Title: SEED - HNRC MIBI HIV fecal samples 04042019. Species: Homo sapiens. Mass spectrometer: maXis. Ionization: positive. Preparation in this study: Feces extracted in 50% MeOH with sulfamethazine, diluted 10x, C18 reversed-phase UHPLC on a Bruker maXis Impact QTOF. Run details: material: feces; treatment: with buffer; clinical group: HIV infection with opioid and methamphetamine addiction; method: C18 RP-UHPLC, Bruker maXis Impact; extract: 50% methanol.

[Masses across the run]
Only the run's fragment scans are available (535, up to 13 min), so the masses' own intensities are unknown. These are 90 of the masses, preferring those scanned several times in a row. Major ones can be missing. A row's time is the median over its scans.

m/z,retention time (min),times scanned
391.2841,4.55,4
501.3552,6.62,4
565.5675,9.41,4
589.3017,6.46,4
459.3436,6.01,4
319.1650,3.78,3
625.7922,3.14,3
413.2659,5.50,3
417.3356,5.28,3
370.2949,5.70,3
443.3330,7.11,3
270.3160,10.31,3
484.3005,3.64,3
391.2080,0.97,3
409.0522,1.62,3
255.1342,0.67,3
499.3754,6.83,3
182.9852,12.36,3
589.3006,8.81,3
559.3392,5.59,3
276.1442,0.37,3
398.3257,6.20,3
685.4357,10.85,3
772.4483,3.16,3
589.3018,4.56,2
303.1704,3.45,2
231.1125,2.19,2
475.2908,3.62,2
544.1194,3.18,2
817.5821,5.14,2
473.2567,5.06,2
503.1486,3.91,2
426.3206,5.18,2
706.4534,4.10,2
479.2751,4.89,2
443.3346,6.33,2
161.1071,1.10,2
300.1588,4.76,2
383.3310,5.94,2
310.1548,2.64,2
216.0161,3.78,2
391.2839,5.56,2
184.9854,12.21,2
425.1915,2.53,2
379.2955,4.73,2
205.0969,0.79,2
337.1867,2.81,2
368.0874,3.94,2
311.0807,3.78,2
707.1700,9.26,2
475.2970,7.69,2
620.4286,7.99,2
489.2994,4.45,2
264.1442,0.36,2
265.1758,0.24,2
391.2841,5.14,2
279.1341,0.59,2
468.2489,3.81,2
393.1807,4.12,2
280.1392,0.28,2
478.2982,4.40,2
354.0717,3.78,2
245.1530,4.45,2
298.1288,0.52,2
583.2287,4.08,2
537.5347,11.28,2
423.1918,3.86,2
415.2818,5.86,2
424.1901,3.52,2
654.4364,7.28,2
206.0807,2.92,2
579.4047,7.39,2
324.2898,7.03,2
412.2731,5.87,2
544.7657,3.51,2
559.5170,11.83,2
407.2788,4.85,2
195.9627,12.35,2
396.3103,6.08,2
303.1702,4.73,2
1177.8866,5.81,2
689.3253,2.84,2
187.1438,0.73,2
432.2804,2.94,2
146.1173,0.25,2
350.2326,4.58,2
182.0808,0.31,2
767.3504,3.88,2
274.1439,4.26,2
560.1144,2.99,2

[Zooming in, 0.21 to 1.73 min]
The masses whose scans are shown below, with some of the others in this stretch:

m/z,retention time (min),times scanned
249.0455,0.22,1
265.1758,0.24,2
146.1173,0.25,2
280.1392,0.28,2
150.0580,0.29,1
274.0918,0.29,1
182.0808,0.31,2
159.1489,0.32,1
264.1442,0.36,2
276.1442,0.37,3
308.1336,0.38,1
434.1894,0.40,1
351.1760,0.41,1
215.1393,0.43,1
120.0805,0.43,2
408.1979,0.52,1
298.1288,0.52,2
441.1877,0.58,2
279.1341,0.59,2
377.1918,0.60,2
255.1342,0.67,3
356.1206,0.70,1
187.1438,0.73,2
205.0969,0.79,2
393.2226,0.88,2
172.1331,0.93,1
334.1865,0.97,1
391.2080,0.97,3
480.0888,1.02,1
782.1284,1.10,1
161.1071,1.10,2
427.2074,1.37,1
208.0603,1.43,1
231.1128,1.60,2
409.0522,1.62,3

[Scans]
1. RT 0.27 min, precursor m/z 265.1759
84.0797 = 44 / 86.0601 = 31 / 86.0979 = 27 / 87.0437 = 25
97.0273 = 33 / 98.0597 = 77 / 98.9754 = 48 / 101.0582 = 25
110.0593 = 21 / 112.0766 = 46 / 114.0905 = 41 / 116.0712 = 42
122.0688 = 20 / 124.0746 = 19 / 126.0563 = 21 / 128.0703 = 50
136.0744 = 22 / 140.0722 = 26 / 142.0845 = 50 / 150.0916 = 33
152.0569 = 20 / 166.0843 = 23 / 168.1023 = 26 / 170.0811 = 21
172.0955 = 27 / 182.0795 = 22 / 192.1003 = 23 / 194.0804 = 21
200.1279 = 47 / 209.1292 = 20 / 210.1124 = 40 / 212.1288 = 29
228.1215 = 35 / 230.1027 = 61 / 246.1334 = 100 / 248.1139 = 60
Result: Ion formula probably C11H25N2O5+. A better scan would help confirm this.

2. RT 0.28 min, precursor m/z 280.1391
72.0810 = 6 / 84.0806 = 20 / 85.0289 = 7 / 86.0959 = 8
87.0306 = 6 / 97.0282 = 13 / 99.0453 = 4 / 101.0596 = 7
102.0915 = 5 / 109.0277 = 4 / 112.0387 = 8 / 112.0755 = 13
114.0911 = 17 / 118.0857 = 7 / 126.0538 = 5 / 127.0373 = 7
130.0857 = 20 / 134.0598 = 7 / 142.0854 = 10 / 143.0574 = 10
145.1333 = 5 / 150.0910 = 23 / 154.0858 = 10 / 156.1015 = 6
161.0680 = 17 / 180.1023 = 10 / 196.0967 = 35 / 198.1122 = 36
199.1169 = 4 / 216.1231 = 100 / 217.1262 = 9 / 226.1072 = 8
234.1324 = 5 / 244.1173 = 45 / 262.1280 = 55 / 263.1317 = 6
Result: Level 3: related to the [M+H]+ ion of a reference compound, CC(C)(C)C(N)C(=O)OCC(=O)C(O)C(O)C(O)CO, with -CH2 (-14.0157 Da). So [M+H]+ of C11H21NO7. The scaffold is a hypothesis.

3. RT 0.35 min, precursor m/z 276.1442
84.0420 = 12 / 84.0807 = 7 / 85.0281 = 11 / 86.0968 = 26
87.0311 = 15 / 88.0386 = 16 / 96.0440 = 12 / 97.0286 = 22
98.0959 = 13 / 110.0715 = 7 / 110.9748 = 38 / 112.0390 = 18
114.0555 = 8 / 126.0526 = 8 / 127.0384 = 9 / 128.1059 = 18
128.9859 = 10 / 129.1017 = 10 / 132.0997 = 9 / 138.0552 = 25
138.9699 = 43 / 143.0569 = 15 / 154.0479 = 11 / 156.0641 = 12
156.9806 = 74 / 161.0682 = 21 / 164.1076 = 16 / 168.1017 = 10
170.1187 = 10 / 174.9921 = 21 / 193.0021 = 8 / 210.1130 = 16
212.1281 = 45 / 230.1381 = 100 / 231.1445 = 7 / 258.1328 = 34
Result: Ion formula C12H22NO6+; adduct and structure open. Class: Carboxylic acids and derivatives.

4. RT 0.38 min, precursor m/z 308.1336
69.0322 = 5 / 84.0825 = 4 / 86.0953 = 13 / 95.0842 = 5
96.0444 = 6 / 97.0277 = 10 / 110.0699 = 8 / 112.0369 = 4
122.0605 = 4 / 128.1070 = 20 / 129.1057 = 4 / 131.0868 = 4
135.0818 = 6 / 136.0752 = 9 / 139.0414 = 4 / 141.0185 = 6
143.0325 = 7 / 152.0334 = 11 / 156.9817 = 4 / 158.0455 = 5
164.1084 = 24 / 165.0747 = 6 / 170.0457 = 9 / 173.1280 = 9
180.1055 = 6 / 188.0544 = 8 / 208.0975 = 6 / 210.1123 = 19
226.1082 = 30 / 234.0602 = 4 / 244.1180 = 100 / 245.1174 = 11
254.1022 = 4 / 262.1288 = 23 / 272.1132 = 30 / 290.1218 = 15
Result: Likely formula C12H21NO8 ([M+H]+, ion C12H22NO8+). Class: Carboxylic acids and derivatives.
Chance of each structure for C12H21NO8 [M+H]+:
CC(C)CC(NC(=O)C1OC(O)C(O)C(O)C1O)C(=O)O (in silico) 0.17
CC(C)CC(NC(=O)C(O)C(O)C(O)C(O)C=O)C(=O)O (in silico) 0.04
other 0.79

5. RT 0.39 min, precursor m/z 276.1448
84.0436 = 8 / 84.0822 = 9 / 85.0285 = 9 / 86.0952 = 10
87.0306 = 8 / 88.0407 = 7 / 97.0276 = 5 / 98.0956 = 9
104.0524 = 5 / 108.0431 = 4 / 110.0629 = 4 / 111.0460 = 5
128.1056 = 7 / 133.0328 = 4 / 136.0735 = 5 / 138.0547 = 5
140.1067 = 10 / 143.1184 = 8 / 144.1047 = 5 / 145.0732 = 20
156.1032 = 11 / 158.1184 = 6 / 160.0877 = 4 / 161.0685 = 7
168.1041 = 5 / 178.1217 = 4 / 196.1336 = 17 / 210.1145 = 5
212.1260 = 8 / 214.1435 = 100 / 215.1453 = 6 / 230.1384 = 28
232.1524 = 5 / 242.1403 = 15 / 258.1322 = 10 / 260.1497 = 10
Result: Ion formula probably C12H22NO6+.
Chance of each structure for C12H23NO7 [M+H-H2O]+:
CC(C)CC(NC(C=O)C(O)C(O)C(O)CO)C(=O)O 0.18
other 0.82

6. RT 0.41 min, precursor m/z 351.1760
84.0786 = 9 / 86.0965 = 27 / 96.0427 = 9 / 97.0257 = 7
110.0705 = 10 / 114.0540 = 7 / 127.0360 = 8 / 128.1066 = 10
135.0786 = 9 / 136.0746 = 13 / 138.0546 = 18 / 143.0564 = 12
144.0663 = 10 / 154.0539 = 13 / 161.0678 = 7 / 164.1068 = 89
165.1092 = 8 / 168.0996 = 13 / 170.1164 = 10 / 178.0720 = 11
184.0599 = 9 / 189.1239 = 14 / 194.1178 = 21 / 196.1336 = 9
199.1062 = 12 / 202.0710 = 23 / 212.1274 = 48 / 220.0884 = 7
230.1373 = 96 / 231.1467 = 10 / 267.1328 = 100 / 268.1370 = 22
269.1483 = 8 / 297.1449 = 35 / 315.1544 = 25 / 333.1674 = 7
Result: Likely formula C14H26N2O8 ([M+H]+, ion C14H27N2O8+). Class: Carboxylic acids and derivatives.
Chance of each structure for C14H26N2O8 [M+H]+:
CC(C)CC(NCC(=O)C(O)C(O)C(O)CO)C(=O)NCC(=O)O (in silico) 0.10
CCC(C)C(NCC(=O)C(O)C(O)C(O)CO)C(=O)NCC(=O)O (in silico) 0.04
other 0.86

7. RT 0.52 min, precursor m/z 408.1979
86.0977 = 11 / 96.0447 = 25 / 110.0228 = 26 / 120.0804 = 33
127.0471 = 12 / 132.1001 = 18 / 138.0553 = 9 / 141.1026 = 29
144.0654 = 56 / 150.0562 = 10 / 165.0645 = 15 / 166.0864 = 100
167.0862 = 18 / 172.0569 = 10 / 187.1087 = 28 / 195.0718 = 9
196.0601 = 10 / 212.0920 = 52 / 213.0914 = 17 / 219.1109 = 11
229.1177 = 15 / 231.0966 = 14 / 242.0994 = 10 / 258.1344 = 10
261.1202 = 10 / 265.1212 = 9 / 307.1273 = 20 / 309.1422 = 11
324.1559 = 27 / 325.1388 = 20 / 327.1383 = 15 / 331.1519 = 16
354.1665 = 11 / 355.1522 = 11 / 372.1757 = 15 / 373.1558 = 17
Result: Likely formula C16H29N3O9 ([M+H]+, ion C16H30N3O9+).

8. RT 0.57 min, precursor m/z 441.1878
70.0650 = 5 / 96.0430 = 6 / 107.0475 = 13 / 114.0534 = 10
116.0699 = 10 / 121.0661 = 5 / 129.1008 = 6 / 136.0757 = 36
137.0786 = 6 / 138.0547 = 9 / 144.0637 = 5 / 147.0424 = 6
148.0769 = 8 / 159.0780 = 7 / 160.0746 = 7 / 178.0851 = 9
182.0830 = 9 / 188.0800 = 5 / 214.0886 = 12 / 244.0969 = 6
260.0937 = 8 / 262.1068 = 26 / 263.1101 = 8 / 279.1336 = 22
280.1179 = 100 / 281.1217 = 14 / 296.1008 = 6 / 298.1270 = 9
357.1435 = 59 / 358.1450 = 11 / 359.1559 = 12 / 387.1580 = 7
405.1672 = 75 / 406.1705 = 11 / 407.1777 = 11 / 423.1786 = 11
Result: Likely formula C20H28N2O9 ([M+H]+, ion C20H29N2O9+). Class: Carboxylic acids and derivatives.
Chance of each structure for C20H28N2O9 [M+H]+:
O=C(CNC(Cc1ccc(O)cc1)C(=O)N1CCCC1C(=O)O)C(O)C(O)C(O)CO (in silico) 0.07
O=C(O)C1CCCN1C(=O)C(Cc1ccc(O)cc1)NCC1(O)OC(CO)C(O)C1O (in silico) 0.06
other 0.87

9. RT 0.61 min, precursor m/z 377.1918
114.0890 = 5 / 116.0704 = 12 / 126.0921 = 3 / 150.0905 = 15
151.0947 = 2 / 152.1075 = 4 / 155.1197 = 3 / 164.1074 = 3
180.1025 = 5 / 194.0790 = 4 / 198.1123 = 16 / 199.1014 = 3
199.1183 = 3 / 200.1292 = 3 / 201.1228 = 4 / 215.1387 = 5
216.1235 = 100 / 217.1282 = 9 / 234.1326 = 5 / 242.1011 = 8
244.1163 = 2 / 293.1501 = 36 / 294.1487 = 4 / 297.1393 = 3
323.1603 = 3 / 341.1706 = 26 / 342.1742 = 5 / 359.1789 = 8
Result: Likely formula C16H28N2O8 ([M+H]+, ion C16H29N2O8+).

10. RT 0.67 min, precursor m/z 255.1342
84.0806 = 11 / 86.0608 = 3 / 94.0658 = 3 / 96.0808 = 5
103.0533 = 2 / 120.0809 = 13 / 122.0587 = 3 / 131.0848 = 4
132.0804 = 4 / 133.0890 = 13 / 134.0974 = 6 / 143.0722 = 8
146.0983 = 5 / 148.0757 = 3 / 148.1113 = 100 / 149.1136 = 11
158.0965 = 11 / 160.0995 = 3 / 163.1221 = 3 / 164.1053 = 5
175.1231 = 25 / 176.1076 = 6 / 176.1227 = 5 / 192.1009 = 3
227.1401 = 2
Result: Likely formula C12H18N2O4 ([M+H]+, ion C12H19N2O4+).

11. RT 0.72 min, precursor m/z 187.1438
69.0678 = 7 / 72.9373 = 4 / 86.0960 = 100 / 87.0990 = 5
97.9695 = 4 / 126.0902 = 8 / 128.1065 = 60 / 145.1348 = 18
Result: [M+H]+ of C9H18N2O2; best candidate, uncertain: N-(5-acetamidopentyl)acetamide, CC(=O)NCCCCCNC(C)=O. Class: Carboxylic acids and derivatives.
Chance of each structure for C9H18N2O2 [M+H]+:
N-(5-acetamidopentyl)acetamide, CC(=O)NCCCCCNC(C)=O 0.52
other 0.48

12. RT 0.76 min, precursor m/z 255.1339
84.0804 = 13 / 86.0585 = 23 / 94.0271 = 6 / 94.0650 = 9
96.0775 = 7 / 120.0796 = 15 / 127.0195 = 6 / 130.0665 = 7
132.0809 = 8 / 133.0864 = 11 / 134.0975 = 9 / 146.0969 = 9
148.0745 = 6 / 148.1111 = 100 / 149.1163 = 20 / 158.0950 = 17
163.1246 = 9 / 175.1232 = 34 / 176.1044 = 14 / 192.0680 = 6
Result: [M+H]+ of C12H18N2O4; a weak lead is pyrraline, NC(CCCCn1c(C=O)ccc1CO)C(=O)O or something close to it. A better scan would help confirm this.
Chance of each structure for C12H18N2O4 [M+H]+:
pyrraline, NC(CCCCn1c(C=O)ccc1CO)C(=O)O 0.28
other 0.72

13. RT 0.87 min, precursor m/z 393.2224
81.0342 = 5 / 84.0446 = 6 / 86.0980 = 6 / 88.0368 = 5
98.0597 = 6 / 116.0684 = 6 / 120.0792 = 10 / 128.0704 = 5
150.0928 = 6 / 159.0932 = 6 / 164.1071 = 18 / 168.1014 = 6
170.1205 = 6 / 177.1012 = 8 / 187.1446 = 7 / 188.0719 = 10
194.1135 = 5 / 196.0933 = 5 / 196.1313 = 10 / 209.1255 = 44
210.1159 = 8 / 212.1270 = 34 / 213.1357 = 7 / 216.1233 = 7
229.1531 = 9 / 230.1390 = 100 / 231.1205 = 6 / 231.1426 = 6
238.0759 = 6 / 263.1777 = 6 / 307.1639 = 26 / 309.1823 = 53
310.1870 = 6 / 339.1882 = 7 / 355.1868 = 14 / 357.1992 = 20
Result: Ion formula probably C17H33N2O8+.

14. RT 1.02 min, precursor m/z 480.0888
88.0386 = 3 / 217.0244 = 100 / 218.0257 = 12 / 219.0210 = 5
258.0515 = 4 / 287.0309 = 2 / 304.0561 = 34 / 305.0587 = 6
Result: Candidate ion formulas, none certain: C20H22N3O7S2+ 0.17. Neutral losses: C6H8O6 to 304.0561.

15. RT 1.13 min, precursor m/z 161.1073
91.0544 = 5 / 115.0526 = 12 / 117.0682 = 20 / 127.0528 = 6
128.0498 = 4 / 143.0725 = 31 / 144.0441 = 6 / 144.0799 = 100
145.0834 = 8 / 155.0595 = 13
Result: Likely Tryptamine, NCCc1c[nH]c2ccccc12 (C10H12N2, [M+H]+). Class: Indoles and derivatives.
Chance of each structure for C10H12N2 [M+H]+:
Tryptamine, NCCc1c[nH]c2ccccc12 0.83
other 0.17

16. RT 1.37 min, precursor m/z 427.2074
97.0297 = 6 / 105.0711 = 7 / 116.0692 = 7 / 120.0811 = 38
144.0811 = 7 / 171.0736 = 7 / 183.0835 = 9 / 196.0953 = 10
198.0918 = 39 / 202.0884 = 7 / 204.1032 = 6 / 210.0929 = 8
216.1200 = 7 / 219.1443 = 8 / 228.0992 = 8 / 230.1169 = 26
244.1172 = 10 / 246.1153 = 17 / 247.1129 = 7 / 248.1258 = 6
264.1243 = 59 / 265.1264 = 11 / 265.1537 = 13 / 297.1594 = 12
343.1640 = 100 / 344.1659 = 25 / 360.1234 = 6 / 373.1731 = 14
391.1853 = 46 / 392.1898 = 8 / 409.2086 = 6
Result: Likely formula C20H30N2O8 ([M+H]+, ion C20H31N2O8+). Class: Carboxylic acids and derivatives.
Chance of each structure for C20H30N2O8 [M+H]+:
CC(C)C(NC(=O)C(Cc1ccccc1)NCC(=O)C(O)C(O)C(O)CO)C(=O)O (in silico) 0.13
other 0.87

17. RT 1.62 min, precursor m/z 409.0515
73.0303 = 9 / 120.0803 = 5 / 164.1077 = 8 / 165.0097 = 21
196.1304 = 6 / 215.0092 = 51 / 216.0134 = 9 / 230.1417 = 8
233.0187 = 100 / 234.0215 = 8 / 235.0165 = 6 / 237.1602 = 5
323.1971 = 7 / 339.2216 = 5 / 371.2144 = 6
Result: Candidate ion formulas, none certain: C8H19N4O11P2+ 0.22. Neutral losses: C6H8O6 to 233.0187. By mass alone: 120.0803 C8H10N+.

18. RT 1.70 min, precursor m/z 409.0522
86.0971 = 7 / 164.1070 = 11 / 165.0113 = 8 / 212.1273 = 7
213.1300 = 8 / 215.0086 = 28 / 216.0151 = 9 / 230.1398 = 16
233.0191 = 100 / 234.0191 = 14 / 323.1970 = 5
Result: Candidate ion formulas, none certain: C11H20N2NaO9P2+ 0.55. If right, neutral C11H20N2O9P2, [M+Na]+. Neutral losses: C6H8O6 to 233.0191. By mass alone: 164.1070 C10H14NO+.

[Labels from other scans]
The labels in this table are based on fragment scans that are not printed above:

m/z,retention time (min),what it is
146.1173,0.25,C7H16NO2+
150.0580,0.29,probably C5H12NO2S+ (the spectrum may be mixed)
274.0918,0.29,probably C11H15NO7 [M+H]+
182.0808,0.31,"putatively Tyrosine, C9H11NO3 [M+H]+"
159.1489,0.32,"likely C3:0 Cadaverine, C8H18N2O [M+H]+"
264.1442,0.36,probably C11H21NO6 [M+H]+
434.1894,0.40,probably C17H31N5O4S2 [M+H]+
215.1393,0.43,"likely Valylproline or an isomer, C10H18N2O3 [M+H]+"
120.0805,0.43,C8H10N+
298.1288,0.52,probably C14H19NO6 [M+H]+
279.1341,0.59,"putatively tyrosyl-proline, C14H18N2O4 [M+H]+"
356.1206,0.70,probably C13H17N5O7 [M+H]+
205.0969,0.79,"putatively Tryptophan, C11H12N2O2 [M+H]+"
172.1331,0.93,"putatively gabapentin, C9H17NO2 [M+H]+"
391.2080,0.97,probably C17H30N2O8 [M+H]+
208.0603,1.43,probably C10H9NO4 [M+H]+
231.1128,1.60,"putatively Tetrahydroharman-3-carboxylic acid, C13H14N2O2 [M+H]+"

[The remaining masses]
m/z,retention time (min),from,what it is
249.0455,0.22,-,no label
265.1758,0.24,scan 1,tentatively C11H25N2O5+
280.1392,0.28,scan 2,probably C11H21NO7 [M+H]+
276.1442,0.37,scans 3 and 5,C12H22NO6+
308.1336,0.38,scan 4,probably C12H21NO8 [M+H]+
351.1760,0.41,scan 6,probably C14H26N2O8 [M+H]+
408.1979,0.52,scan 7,probably C16H29N3O9 [M+H]+
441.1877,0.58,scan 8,probably C20H28N2O9 [M+H]+
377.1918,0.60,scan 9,probably C16H28N2O8 [M+H]+
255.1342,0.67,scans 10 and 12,"tentatively pyrraline or an isomer, C12H18N2O4 [M+H]+"
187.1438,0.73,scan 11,"tentatively N-(5-acetamidopentyl)acetamide, C9H18N2O2 [M+H]+"
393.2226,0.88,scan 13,tentatively C17H33N2O8+
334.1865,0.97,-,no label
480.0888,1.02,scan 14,no label
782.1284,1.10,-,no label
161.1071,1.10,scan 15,"likely Tryptamine, C10H12N2 [M+H]+"
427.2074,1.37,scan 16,probably C20H30N2O8 [M+H]+
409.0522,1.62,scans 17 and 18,no label